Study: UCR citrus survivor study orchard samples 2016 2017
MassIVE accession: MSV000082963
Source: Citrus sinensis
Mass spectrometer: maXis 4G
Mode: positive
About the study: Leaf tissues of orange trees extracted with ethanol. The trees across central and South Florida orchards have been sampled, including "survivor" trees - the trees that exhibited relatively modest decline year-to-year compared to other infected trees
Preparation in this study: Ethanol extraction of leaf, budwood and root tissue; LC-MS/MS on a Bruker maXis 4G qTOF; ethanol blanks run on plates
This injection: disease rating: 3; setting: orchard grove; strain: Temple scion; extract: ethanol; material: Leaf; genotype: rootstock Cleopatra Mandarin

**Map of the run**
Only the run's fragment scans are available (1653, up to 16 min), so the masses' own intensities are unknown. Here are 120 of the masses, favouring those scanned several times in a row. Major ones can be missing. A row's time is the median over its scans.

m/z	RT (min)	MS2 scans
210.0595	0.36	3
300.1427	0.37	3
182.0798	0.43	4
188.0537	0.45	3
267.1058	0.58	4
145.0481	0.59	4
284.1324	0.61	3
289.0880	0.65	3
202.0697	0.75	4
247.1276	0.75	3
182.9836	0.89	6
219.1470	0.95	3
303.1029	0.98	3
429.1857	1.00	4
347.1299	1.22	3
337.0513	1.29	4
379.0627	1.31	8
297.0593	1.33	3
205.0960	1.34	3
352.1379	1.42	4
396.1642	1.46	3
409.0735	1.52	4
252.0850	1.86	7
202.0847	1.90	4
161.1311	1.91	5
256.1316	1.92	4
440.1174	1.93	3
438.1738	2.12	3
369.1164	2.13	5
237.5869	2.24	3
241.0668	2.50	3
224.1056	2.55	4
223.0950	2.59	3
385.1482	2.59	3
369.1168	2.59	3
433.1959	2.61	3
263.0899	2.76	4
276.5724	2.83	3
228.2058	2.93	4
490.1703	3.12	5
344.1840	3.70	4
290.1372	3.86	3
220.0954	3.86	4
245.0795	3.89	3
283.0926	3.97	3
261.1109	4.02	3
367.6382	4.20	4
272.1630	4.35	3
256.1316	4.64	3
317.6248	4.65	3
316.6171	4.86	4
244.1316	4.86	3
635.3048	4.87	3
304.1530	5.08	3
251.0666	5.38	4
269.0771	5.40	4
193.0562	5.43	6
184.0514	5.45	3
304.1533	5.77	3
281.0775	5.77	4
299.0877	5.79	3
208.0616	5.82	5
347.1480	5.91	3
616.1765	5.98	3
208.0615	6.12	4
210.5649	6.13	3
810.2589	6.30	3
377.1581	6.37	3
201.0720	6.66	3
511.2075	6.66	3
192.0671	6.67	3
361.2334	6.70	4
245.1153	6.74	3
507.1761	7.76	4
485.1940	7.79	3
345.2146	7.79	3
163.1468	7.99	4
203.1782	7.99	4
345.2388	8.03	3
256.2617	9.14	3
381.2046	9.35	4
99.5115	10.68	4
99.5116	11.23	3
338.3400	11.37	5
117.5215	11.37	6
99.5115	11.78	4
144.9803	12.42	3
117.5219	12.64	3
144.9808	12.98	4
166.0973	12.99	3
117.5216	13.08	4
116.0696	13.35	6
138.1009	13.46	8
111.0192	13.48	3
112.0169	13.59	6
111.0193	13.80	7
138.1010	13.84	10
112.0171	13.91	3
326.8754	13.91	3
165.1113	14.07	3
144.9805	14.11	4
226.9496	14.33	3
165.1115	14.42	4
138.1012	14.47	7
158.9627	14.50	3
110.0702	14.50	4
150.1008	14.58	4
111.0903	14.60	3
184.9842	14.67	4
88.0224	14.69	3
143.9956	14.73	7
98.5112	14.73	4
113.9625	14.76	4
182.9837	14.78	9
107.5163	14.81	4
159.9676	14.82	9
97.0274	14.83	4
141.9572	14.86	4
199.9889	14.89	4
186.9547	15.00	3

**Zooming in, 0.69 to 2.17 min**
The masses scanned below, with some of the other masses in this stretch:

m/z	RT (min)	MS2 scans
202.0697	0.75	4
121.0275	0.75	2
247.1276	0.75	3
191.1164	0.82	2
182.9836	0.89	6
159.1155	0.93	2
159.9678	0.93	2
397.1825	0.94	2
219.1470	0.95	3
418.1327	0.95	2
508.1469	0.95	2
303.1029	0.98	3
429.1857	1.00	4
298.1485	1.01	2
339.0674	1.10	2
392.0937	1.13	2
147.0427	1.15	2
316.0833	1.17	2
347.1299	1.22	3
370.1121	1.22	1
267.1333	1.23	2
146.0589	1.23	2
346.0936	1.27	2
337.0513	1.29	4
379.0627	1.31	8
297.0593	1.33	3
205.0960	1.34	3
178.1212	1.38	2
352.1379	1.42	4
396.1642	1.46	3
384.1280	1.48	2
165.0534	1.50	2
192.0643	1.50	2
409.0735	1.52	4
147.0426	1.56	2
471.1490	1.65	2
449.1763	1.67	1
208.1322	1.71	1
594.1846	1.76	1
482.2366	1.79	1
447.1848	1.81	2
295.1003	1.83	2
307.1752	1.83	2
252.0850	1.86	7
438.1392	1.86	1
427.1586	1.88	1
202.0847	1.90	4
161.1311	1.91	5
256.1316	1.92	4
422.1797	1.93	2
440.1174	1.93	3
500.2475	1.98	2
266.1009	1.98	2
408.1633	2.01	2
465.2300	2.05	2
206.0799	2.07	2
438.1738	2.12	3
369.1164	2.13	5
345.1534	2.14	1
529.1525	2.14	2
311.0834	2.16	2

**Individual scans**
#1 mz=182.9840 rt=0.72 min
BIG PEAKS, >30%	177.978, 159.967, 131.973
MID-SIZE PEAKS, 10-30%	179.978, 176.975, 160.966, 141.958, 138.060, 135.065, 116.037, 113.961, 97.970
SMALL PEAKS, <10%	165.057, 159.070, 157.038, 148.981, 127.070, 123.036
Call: Reads as inorganic or metal-containing ion. Confidence 0.80.

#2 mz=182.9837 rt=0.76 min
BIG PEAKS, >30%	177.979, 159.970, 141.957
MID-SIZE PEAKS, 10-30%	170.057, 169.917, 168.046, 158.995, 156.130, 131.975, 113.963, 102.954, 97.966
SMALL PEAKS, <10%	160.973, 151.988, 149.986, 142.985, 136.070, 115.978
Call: Reads as inorganic or metal-containing ion. Confidence 0.80.

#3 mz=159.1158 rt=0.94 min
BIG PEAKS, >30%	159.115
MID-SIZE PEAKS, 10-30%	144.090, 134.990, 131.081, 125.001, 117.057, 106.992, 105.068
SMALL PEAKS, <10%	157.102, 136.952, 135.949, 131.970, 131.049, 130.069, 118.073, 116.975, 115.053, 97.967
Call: Ion formula probably C12H15+. This scan alone may not settle the call.

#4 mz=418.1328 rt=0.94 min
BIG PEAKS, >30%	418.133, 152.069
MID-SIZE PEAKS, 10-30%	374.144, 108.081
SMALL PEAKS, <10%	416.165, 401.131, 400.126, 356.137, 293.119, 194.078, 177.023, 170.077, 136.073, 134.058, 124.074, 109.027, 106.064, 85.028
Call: Tentatively Cc1ncc(COC2OC(COC(=O)CC(=O)O)C(O)C(O)C2O)c(CO)c1O or a related isomer (C17H23NO11, [M+H]+). This scan alone may not settle the call. Confidence 0.66.
Annotated peaks: 85.028 = C4H5O2+ | 106.064 = C7H8N+ | 108.081 = C7H10N+ | 109.027 = C6H5O2+ | 134.058 = C8H8NO+ | 152.069 = C8H10NO2+ | 418.133 = precursor

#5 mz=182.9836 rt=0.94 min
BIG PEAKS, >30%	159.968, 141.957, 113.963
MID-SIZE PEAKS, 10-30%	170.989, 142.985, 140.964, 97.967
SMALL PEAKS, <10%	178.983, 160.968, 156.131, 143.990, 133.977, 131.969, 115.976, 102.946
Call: Reads as inorganic or metal-containing ion. Confidence 0.80.

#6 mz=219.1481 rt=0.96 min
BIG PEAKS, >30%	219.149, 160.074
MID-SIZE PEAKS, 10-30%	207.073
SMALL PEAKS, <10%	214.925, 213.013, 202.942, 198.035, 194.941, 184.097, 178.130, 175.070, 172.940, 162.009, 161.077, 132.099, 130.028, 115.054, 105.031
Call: Candidate ion formulas, none certain: C13H19N2O+ 0.09. Losses from the precursor: C3H9N to 160.074.

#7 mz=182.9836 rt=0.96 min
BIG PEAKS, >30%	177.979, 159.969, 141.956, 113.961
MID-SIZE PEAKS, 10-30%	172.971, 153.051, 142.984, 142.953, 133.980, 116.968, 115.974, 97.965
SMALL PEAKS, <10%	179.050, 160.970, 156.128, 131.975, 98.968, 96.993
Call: Reads as inorganic or metal-containing ion. Confidence 0.80.

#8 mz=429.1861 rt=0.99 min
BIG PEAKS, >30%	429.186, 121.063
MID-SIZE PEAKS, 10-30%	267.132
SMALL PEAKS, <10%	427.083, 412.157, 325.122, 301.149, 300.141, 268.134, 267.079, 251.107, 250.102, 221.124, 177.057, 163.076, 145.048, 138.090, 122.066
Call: Likely formula C19H28N2O9 ([M+H]+, ion C19H29N2O9+). Confidence 0.94.
Structure candidates for C19H28N2O9 [M+H]+, most likely first: 0.18 NC(CCC(=O)NCCc1ccc(OC2OC(CO)C(O)C(O)C2O)cc1)C(=O)O (in silico) | 0.04 NC(=O)CCC(NCCc1ccc(OC2OC(CO)C(O)C(O)C2O)cc1)C(=O)O (in silico) | 0.78 none of these
Annotated peaks: 121.063 = C8H9O+ | 138.090 = C8H12NO+ | 145.048 = C6H9O4+ | 267.132 = C13H19N2O4+ | 325.122 = C11H21N2O9+ | 412.157 = C19H26NO9+ (NH3 lost) | 429.186 = precursor

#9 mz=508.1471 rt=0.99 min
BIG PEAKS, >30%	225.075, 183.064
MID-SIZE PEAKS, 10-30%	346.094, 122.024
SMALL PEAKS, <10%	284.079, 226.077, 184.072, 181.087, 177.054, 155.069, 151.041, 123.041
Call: Likely formula C20H29NO12S ([M+H]+, ion C20H30NO12S+). Confidence 0.95.
Structure candidates for C20H29NO12S [M+H]+, most likely first: 0.11 COc1cc(C(CC(=O)O)SCC(N)C(=O)OC2OC(CO)C(O)C(O)C2O)cc(OC)c1O (in silico) | 0.03 COc1cc(C(CC(=O)OC2OC(CO)C(O)C(O)C2O)SCC(N)C(=O)O)cc(OC)c1O (in silico) | 0.86 none of these
Annotated peaks: 155.069 = C8H11O3+ | 177.054 = C10H9O3+ | 183.064 = C9H11O4+ | 225.075 = C11H13O5+ | 346.094 = C14H20NO7S+

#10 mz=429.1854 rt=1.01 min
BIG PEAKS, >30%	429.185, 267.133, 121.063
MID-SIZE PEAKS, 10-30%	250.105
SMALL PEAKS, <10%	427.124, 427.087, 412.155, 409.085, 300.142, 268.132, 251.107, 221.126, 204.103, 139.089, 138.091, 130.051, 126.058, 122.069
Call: Likely formula C19H28N2O9 ([M+H]+, ion C19H29N2O9+). Confidence 0.96.
Structure candidates for C19H28N2O9 [M+H]+, most likely first: 0.18 NC(CCC(=O)NCCc1ccc(OC2OC(CO)C(O)C(O)C2O)cc1)C(=O)O (in silico) | 0.04 NC(=O)CCC(NCCc1ccc(OC2OC(CO)C(O)C(O)C2O)cc1)C(=O)O (in silico) | 0.78 none of these
Annotated peaks: 121.063 = C8H9O+ | 138.091 = C8H12NO+ | 221.126 = C12H17N2O2+ | 250.105 = C13H16NO4+ | 267.133 = C13H19N2O4+ | 268.132 = C17H18NO2+ | 300.142 = C14H22NO6+ | 429.185 = precursor

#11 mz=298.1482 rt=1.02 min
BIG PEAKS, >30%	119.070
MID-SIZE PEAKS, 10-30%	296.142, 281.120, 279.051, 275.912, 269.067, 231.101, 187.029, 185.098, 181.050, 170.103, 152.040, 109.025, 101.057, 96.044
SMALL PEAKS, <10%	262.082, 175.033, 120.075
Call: Losses from the precursor: NH3 to 281.120. Small ions: 119.070 C5H11O3+, 96.044 C5H6NO+.

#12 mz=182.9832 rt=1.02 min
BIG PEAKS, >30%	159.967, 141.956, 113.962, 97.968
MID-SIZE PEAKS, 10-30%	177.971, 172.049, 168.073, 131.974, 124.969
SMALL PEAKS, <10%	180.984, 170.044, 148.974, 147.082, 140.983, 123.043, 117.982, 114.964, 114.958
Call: Reads as inorganic or metal-containing ion. Confidence 0.80.

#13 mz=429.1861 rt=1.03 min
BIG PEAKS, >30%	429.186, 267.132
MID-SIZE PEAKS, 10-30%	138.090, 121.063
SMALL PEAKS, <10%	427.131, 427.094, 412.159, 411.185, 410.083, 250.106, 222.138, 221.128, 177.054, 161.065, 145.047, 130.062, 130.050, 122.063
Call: Losses from the precursor: NH3 to 412.159. Small ions: 138.090 C8H12NO+.

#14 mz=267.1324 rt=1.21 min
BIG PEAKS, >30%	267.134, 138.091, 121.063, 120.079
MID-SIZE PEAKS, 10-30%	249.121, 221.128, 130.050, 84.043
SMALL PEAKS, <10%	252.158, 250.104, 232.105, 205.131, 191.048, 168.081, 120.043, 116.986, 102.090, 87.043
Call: Losses from the precursor: H2O to 249.121, CH2O2 to 221.128, C5H7NO3 to 138.091. Small ions: 87.043 C4H7O2+, 84.043 C4H6NO+. Commonly read as 84.043 (glutamate or glutamine fragment), though other structures fit.

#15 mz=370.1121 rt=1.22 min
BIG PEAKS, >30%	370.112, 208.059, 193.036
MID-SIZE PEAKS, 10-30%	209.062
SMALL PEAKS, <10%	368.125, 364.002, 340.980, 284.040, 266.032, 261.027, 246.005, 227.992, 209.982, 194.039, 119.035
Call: Ion formula probably C16H20NO9+. This scan alone may not settle the call. Confidence 0.53.
Annotated peaks: 193.036 = C9H7NO4+• | 208.059 = C10H10NO4+ | 370.112 = precursor

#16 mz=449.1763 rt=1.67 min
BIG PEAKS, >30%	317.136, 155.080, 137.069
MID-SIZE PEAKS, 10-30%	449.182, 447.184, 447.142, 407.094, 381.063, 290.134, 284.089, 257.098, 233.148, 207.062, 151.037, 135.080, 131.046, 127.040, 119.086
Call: Small ions: 135.080 C9H11O+.

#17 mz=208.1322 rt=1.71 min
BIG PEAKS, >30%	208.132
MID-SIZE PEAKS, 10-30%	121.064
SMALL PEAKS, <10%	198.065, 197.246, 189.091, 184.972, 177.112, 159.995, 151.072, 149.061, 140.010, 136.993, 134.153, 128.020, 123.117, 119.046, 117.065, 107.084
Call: Ion formula probably C12H18NO2+. Confidence 0.83.
Annotated peaks: 121.064 = C8H9O+ (C4H9NO lost) | 208.132 = precursor

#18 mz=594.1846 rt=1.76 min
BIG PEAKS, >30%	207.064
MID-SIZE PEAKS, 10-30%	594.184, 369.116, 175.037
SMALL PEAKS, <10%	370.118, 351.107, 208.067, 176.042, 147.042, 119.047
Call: Candidate ion formulas, none certain: C28H33N3NaO8S+ 0.10.

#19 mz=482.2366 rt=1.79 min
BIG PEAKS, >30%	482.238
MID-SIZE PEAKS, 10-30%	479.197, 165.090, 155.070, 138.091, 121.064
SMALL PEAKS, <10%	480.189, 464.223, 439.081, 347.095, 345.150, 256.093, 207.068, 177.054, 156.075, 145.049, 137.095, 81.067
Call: Small ions: 165.090 C10H13O2+, 145.049 C6H9O4+, 138.091 C8H12NO+, 137.095 C9H13O+, 121.064 C8H9O+.

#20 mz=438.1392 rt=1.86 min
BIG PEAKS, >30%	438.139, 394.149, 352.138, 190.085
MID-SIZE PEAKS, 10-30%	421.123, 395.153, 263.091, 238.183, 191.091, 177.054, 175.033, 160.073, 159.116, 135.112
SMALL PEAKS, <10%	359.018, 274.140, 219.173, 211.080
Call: Losses from the precursor: CO2 to 394.149, C3H2O3 to 352.138. Small ions: 159.116 C12H15+, 135.112 C5H15N2O2+.

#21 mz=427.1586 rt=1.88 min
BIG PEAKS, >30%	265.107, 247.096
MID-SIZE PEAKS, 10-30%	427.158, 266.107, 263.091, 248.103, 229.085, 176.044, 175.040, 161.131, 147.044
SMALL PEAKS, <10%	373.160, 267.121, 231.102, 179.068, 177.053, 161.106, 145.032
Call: Losses from the precursor: C6H10O5 to 265.107, C6H12O6 to 247.096. Small ions: 161.131 C12H17+, 161.106 C10H13N2+.

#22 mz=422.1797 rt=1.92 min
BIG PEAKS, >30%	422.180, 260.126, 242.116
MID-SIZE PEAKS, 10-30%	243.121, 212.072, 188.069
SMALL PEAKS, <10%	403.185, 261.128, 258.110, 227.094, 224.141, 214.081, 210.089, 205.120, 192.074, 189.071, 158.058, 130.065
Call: Likely formula C21H27NO8 ([M+H]+, ion C21H28NO8+). Confidence 0.90. Likely class: Quinolines and derivatives.
Structure candidates for C21H27NO8 [M+H]+, most likely first: 0.12 COc1c2c(nc3ccccc13)OC(C)(C)C(OC1OC(CO)C(O)C(O)C1O)C2 (in silico) | 0.88 none of these
Annotated peaks: 130.065 = C9H8N+ | 188.069 = C11H10NO2+ | 205.120 = C13H17O2+ | 210.089 = C14H12NO+ | 242.116 = C15H16NO2+ | 258.110 = C15H16NO3+ | 260.126 = C15H18NO3+ | 422.180 = precursor

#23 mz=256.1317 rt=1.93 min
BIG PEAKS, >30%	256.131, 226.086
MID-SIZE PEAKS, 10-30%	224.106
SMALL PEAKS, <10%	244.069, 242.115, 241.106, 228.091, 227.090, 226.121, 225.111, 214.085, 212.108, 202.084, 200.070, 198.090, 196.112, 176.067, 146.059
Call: The ion is C16H18NO2+. Confidence 1.00.
Structure candidates for C16H17NO2 [M+H]+, most likely first: 0.16 N-Methylschinifoline, C=C(C)C=Cc1c(OC)c2ccccc2n(C)c1=O | 0.84 none of these
Annotated peaks: 146.059 = C9H8NO+ | 198.090 = C13H12NO+ (C3H6O lost) | 200.070 = C12H10NO2+ (C4H8 lost) | 202.084 = C12H12NO2+ (C4H6 lost) | 224.106 = C15H14NO+ (CH4O lost) | 226.086 = C14H12NO2+ (C2H6 lost) | 226.121 = C15H16NO+ (CH2O lost) | 242.115 = C15H16NO2+ (CH2 lost) | 256.131 = precursor

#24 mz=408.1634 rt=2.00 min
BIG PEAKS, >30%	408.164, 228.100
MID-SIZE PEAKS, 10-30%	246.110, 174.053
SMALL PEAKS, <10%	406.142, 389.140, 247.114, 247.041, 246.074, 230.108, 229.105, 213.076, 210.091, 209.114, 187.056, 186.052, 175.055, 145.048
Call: Likely formula C20H25NO8 ([M+H]+, ion C20H26NO8+). Confidence 0.94.
Annotated peaks: 174.053 = C10H8NO2+ | 228.100 = C14H14NO2+ | 246.074 = C13H12NO4+ | 246.110 = C14H16NO3+ | 408.164 = precursor

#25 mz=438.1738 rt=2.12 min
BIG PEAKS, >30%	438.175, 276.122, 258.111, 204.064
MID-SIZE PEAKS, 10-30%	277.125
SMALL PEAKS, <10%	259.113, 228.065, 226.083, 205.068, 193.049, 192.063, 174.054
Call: Likely formula C21H27NO9 ([M+H]+, ion C21H28NO9+). Confidence 0.96. Likely class: Quinolines and derivatives.
Annotated peaks: 204.064 = C11H10NO3+ | 228.065 = C13H10NO3+ | 258.111 = C15H16NO3+ | 276.122 = C15H18NO4+ | 438.175 = precursor

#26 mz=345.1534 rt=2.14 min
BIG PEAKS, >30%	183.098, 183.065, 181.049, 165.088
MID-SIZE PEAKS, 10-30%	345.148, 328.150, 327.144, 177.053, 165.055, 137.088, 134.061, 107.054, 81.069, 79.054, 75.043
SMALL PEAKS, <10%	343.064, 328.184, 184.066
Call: Small ions: 81.069 C6H9+, 79.054 C6H7+, 75.043 C3H7O2+.

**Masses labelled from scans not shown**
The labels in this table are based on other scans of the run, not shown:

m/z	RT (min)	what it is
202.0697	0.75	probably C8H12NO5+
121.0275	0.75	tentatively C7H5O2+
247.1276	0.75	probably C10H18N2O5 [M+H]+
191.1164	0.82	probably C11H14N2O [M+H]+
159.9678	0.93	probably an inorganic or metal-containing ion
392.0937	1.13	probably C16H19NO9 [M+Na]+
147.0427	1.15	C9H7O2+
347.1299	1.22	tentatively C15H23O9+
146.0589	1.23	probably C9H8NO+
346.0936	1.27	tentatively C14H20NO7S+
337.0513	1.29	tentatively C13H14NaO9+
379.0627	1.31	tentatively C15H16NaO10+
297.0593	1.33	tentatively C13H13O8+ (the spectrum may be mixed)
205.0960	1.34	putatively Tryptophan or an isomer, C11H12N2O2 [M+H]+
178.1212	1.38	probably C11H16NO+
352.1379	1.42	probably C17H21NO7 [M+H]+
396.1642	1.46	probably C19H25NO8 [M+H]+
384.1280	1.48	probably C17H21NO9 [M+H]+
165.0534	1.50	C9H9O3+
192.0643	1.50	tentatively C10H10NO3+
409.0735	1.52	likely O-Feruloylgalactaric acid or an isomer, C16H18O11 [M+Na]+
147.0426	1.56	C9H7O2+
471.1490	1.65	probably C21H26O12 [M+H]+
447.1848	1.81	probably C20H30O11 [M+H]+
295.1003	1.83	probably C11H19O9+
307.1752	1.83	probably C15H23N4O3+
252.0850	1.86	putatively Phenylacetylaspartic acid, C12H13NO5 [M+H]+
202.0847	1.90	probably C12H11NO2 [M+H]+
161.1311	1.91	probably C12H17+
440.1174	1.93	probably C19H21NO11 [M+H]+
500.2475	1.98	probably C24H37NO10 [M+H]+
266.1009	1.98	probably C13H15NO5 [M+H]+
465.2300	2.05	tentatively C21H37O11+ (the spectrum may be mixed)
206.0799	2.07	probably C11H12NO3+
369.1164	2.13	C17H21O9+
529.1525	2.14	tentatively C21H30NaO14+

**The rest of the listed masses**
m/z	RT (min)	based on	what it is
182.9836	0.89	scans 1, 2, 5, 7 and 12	probably an inorganic or metal-containing ion
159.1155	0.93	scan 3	tentatively C12H15+
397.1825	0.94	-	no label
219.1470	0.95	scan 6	no label
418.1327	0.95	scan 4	tentatively Cc1ncc(COC2OC(COC(=O)CC(=O)O)C(O)C(O)C2O)c(CO)c1O or an isomer, C17H23NO11 [M+H]+
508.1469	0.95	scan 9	probably C20H29NO12S [M+H]+
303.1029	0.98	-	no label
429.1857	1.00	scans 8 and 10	probably C19H28N2O9 [M+H]+
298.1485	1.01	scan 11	no label
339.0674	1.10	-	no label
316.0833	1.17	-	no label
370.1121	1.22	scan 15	tentatively C16H20NO9+
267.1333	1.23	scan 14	no label
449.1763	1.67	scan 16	no label
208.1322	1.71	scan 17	tentatively C12H18NO2+
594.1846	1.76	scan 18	no label
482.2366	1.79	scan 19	no label
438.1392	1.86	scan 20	no label
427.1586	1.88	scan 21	no label
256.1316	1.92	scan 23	C16H18NO2+
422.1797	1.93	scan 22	probably C21H27NO8 [M+H]+
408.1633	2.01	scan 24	probably C20H25NO8 [M+H]+
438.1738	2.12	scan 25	probably C21H27NO9 [M+H]+
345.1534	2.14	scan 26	no label
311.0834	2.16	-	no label